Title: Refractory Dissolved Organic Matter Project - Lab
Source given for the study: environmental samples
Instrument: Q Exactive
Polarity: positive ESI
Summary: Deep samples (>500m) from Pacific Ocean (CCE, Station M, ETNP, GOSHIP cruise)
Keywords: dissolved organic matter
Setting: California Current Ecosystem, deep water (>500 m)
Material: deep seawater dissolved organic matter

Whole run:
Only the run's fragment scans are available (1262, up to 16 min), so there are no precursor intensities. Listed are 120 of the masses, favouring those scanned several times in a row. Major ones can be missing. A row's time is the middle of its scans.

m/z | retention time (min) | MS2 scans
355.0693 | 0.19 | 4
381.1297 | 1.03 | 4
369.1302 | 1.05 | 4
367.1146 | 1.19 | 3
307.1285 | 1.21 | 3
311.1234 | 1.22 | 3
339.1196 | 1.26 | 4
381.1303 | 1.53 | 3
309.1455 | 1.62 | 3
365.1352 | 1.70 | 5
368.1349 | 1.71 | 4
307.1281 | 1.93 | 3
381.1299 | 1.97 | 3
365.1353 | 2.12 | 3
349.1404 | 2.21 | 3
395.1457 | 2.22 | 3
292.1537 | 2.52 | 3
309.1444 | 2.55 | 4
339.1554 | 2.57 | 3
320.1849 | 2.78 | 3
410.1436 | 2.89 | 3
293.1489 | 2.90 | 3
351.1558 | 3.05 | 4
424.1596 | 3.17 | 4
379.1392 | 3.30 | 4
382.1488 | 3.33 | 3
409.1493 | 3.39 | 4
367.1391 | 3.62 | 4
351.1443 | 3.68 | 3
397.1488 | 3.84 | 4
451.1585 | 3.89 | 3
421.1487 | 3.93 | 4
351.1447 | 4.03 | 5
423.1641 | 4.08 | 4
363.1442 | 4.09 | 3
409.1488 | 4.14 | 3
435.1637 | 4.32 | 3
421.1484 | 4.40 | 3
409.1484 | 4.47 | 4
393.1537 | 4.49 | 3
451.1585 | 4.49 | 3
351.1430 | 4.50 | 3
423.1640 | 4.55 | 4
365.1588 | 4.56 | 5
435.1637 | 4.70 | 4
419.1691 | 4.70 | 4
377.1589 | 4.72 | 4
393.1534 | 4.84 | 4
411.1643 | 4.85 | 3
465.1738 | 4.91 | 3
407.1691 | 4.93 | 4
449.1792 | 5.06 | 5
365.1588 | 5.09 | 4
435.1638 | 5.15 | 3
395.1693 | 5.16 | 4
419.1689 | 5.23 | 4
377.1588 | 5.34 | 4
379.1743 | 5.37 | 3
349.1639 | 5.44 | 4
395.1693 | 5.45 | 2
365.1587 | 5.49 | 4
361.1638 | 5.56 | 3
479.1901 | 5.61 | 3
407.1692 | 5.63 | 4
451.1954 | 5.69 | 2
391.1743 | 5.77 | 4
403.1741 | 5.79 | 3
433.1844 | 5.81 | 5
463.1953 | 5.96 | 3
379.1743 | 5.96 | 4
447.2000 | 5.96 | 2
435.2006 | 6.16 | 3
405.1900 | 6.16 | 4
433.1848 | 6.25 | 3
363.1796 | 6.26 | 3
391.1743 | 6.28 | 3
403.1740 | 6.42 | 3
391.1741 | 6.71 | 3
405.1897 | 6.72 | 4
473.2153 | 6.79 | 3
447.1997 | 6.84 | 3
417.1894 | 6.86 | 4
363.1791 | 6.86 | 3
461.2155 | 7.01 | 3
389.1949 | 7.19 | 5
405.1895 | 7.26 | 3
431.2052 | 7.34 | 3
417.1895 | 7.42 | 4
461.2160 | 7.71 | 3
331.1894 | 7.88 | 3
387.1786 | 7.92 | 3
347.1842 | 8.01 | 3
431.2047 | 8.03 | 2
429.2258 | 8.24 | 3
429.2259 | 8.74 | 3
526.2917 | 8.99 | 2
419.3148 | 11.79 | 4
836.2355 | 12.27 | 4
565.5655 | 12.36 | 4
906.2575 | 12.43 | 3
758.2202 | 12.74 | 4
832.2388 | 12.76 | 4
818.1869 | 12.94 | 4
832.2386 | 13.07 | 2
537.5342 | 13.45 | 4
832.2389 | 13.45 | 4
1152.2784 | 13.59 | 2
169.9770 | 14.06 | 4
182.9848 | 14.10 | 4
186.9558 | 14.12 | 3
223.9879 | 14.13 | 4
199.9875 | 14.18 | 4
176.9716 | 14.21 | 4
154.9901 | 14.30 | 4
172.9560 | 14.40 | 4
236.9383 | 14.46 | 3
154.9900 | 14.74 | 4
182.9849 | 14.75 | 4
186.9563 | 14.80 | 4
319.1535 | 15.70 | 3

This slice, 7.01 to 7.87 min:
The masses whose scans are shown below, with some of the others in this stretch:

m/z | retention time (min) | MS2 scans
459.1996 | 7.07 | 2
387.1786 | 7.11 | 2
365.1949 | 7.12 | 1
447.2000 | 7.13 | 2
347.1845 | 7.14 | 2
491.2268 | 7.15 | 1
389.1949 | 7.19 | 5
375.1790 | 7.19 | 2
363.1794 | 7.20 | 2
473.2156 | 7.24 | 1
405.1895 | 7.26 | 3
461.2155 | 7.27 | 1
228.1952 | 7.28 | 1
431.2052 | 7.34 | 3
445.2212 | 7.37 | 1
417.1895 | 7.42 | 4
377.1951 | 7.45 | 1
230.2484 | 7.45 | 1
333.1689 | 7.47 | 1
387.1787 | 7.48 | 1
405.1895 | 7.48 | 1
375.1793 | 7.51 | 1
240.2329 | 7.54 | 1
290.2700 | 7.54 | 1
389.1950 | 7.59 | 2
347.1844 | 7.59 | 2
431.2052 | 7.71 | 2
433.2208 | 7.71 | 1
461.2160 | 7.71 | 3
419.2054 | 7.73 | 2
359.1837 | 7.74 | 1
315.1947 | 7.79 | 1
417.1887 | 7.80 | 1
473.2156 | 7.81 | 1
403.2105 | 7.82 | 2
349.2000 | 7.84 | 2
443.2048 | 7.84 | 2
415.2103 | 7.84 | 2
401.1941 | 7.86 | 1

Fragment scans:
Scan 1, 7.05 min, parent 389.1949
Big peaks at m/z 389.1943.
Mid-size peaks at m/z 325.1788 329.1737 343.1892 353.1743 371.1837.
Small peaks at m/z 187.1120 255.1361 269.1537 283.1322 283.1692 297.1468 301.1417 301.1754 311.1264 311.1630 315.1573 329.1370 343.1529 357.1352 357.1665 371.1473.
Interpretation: Likely formula C22H28O6 ([M+H]+, ion C22H29O6+).
Peak assignments: 255.1361: C17H19O2+ | 283.1322: C18H19O3+ | 297.1468: C19H21O3+ | 301.1417: C18H21O4+ | 311.1264: C19H19O4+ | 311.1630: C20H23O3+ | 315.1573: C19H23O4+ | 325.1788: C21H25O3+ | 329.1370: C19H21O5+ | 329.1737: C20H25O4+ | 343.1529: C20H23O5+ | 343.1892: C21H27O4+ | 371.1837: C22H27O5+ | 389.1943: precursor

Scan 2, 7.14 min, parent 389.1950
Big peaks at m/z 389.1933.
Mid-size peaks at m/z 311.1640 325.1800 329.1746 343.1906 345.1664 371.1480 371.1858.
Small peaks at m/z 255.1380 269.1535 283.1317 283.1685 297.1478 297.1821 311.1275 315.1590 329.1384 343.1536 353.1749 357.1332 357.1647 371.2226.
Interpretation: Likely formula C22H28O6 ([M+H]+, ion C22H29O6+).

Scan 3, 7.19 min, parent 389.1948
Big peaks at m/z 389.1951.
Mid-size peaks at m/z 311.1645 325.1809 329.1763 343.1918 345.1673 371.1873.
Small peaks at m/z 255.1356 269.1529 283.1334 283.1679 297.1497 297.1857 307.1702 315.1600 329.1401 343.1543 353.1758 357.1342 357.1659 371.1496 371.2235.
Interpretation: The ion is C22H29O6+. This scan alone may not settle the call.

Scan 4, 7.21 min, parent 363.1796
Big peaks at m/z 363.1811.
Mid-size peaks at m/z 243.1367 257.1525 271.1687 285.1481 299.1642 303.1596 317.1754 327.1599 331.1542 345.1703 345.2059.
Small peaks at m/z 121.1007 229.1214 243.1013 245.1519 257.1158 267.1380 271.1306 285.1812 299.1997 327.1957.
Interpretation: Mass differences fit CH2O2 + H2O to 299.1642. Fragments with one fitting formula: 121.1007 C9H13+.

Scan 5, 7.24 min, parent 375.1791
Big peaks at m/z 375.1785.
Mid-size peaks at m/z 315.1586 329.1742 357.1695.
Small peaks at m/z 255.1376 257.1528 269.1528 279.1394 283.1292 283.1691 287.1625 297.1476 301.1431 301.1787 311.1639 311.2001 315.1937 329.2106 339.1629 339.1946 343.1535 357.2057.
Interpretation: Likely formula C21H26O6 ([M+H]+, ion C21H27O6+).
Peak assignments: 255.1376: C17H19O2+ | 257.1528: C17H21O2+ | 269.1528: C18H21O2+ | 287.1625: C18H23O3+ | 297.1476: C19H21O3+ | 301.1787: C19H25O3+ | 315.1586: C19H23O4+ | 329.1742: C20H25O4+ | 343.1535: C20H23O5+ | 375.1785: precursor

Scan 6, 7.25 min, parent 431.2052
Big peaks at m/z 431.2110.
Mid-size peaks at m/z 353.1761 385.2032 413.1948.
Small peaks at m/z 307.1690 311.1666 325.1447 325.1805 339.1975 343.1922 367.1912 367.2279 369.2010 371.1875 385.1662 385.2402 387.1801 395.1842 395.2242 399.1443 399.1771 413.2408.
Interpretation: Mass differences fit H2O to 413.1948, CH4O to 399.1771, 2 H2O to 395.1842.

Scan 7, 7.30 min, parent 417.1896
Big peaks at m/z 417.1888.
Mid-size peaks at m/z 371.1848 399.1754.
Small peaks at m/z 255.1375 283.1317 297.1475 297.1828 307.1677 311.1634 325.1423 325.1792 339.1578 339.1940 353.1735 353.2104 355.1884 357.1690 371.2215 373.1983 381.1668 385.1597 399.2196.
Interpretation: Tentative composition C23H29O7+.
Structure candidates for C23H28O7 [M+H]+, most likely first: COC(=O)C1C2=C(C(=O)C3(C)C(=O)CC(C)(O)C23)C23CCCC(C)(C)C2C1OC3=O 0.18 | something else 0.82
Peak assignments: 255.1375: C17H19O2+ | 283.1317: C18H19O3+ | 297.1475: C19H21O3+ | 297.1828: C20H25O2+ | 307.1677: C21H23O2+ | 311.1634: C20H23O3+ | 325.1423: C20H21O4+ | 325.1792: C21H25O3+ | 339.1578: C21H23O4+ | 339.1940: C22H27O3+ | 353.1735: C22H25O4+ | 355.1884: C22H27O4+ | 357.1690: C21H25O5+ | 373.1983: C22H29O5+ | 381.1668: C23H25O5+ | 417.1888: precursor

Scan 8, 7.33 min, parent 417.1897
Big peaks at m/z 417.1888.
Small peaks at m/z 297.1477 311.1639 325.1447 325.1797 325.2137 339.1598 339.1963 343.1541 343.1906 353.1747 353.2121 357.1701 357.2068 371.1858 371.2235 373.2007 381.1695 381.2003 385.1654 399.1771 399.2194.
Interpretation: Tentative composition C23H29O7+. This scan alone may not settle the call.

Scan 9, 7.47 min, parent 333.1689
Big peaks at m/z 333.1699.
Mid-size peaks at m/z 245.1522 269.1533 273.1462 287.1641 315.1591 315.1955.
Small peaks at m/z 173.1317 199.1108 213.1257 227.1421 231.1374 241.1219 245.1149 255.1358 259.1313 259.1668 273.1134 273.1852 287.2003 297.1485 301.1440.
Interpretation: Tentative composition C19H25O5+. This spectrum alone may not be enough to confirm it.

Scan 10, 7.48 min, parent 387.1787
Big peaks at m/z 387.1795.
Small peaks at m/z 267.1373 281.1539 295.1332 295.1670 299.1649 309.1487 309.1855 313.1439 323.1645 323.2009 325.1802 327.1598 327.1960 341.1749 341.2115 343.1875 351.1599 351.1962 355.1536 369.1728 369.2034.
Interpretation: Tentative composition C22H27O6+. Possibly formed in the source.

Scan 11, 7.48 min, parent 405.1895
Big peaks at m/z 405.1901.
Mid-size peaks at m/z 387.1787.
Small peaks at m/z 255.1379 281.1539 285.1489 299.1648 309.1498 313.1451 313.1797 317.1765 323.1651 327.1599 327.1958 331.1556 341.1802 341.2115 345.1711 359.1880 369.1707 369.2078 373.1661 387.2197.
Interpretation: Tentative composition C22H29O7+.

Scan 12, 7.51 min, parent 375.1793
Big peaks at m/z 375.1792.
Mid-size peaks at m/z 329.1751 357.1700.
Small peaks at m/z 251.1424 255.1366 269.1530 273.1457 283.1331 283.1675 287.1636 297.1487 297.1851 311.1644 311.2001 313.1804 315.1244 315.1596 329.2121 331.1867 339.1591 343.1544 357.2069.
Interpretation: Tentative composition C21H27O6+. Possibly formed in the source.

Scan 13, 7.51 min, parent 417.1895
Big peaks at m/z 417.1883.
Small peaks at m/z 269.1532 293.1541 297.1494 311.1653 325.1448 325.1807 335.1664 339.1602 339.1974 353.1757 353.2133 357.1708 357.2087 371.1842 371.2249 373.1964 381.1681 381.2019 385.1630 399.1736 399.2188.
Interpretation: Tentative composition C23H29O7+. This scan alone may not settle the call.

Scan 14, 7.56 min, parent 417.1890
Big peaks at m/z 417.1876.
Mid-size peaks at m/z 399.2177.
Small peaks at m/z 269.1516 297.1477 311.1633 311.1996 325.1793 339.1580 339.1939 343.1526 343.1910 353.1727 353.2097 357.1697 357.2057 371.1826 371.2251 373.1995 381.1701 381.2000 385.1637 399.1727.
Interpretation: Tentative composition C23H29O7+.
Structure candidates for C23H28O7 [M+H]+, most likely first: COC(=O)C1C2=C(C(=O)C3(C)C(=O)CC(C)(O)C23)C23CCCC(C)(C)C2C1OC3=O 0.17 | something else 0.83
Peak assignments: 269.1516: C18H21O2+ | 297.1477: C19H21O3+ | 311.1633: C20H23O3+ | 311.1996: C21H27O2+ | 325.1793: C21H25O3+ | 339.1580: C21H23O4+ | 339.1939: C22H27O3+ | 343.1526: C20H23O5+ | 353.1727: C22H25O4+ | 371.1826: C22H27O5+ | 373.1995: C22H29O5+ | 385.1637: C22H25O6+ | 417.1876: precursor

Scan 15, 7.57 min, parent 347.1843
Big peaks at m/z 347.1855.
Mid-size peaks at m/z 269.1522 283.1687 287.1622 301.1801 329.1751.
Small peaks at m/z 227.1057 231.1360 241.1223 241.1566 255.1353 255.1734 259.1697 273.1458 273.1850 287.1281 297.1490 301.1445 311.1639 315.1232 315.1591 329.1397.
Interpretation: The ion is C20H27O5+. This scan alone may not settle the call.

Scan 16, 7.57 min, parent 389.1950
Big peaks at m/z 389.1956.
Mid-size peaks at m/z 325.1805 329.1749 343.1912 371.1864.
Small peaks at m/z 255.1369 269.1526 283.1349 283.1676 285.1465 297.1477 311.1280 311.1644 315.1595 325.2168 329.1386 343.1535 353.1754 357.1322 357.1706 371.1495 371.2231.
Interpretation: Likely formula C22H28O6 ([M+H]+, ion C22H29O6+).

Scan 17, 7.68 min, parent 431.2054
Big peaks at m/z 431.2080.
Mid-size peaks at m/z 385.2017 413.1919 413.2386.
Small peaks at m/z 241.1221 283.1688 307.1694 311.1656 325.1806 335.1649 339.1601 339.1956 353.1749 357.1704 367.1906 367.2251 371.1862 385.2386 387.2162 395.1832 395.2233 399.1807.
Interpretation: Mass differences fit 2 H2O to 395.1832.

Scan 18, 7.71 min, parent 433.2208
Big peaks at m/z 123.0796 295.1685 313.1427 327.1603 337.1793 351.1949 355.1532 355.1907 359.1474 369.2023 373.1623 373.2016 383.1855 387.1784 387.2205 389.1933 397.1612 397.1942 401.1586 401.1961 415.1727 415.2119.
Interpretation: The ion is C24H33O7+.

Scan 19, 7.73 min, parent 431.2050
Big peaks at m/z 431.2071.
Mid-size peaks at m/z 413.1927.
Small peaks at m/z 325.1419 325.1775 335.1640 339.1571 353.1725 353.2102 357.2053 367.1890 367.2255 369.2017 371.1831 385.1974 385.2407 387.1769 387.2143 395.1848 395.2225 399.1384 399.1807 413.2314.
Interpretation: The ion is C24H31O7+.
Peak assignments: 325.1419: C20H21O4+ | 325.1775: C21H25O3+ | 339.1571: C21H23O4+ | 353.1725: C22H25O4+ | 353.2102: C23H29O3+ | 357.2053: C22H29O4+ | 367.1890: C23H27O4+ | 371.1831: C22H27O5+ | 387.2143: C23H31O5+ | 431.2071: precursor

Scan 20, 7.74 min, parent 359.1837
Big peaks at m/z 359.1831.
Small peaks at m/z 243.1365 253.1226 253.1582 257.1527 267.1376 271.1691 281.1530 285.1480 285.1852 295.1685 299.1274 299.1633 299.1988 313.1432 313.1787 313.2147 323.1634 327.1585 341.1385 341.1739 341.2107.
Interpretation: Tentative composition C21H27O5+.
Peak assignments: 243.1365: C16H19O2+ | 253.1582: C18H21O+ | 257.1527: C17H21O2+ | 267.1376: C18H19O2+ | 281.1530: C19H21O2+ | 285.1480: C18H21O3+ | 295.1685: C20H23O2+ | 299.1274: C18H19O4+ | 299.1633: C19H23O3+ | 313.1787: C20H25O3+ | 323.1634: C21H23O3+ | 327.1585: C20H23O4+ | 341.1739: C21H25O4+ | 359.1831: precursor

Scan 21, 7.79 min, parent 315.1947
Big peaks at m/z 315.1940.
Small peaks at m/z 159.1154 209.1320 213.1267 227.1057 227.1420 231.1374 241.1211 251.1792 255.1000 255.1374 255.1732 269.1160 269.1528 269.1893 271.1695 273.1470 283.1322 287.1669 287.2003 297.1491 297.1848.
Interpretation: The ion is C20H27O3+.
Peak assignments: 159.1154: C12H15+ | 209.1320: C16H17+ | 213.1267: C15H17O+ | 227.1057: C15H15O2+ | 227.1420: C16H19O+ | 231.1374: C15H19O2+ | 241.1211: C16H17O2+ | 251.1792: C19H23+ | 255.1374: C17H19O2+ | 255.1732: C18H23O+ | 269.1528: C18H21O2+ | 269.1893: C19H25O+ | 273.1470: C17H21O3+ | 315.1940: precursor

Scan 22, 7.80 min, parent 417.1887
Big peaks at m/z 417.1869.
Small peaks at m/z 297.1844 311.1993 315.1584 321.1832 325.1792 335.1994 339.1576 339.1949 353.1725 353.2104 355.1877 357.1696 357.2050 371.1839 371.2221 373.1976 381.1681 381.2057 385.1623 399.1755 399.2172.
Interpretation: Mass differences fit CH4O to 385.1623, CO2 to 373.1976, CH2O2 + H2O to 353.1725.

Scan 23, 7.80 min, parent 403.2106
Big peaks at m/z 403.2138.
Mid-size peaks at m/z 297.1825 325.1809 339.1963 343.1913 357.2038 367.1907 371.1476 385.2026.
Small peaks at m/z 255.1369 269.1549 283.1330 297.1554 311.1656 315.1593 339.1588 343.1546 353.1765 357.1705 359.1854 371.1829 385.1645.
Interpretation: Mass differences fit CH4O to 371.1829, CH2O2 to 357.2038.

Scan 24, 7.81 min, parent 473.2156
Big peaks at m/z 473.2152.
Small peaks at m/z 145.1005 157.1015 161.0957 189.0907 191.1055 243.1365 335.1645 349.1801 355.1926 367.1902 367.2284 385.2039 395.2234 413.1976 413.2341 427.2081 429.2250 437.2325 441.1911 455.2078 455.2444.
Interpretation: Tentative composition C26H33O8+.

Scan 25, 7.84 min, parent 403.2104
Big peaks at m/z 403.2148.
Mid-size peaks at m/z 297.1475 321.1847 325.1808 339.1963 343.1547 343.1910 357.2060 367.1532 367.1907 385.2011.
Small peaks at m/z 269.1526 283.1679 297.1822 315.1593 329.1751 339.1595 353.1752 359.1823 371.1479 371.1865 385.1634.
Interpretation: Not annotated.

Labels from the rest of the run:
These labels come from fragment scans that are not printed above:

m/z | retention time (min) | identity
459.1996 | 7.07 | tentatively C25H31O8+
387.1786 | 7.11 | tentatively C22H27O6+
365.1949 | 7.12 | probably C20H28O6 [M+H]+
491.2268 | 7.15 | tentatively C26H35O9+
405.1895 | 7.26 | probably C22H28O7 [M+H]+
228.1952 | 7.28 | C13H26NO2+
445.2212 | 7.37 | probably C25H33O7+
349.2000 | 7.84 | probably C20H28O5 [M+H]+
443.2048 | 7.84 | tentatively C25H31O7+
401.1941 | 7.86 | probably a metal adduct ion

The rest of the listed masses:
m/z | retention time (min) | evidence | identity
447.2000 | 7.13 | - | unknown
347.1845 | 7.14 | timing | probably [M+H-H2O]+ of the molecule that gives 365.1949 (C20H28O6)
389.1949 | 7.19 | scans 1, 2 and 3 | probably C22H28O6 [M+H]+
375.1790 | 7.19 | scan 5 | probably C21H26O6 [M+H]+
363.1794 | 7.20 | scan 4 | unknown
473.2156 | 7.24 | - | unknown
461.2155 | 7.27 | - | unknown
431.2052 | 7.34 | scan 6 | unknown
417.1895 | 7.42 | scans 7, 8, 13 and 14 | tentatively C23H29O7+
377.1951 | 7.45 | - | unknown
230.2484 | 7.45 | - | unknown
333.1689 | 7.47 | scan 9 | tentatively C19H25O5+
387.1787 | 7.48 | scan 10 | tentatively C22H27O6+
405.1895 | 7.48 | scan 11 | tentatively C22H29O7+
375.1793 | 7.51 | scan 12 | tentatively C21H27O6+
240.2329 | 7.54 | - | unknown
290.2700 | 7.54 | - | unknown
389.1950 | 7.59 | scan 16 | probably C22H28O6 [M+H]+
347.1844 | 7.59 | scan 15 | probably C20H27O5+
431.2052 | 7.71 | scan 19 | C24H31O7+
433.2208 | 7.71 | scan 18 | probably C24H33O7+
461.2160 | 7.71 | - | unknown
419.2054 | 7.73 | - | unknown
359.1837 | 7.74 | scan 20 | tentatively C21H27O5+
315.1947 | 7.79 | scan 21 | C20H27O3+
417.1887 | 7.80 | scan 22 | unknown
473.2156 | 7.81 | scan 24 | tentatively C26H33O8+
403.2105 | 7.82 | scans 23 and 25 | unknown
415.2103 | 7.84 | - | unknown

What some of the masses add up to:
- At 7.12 min, 2 masses probably come from one molecule, C20H28O6: 365.1949 [M+H]+ and 347.1845 [M+H-H2O]+.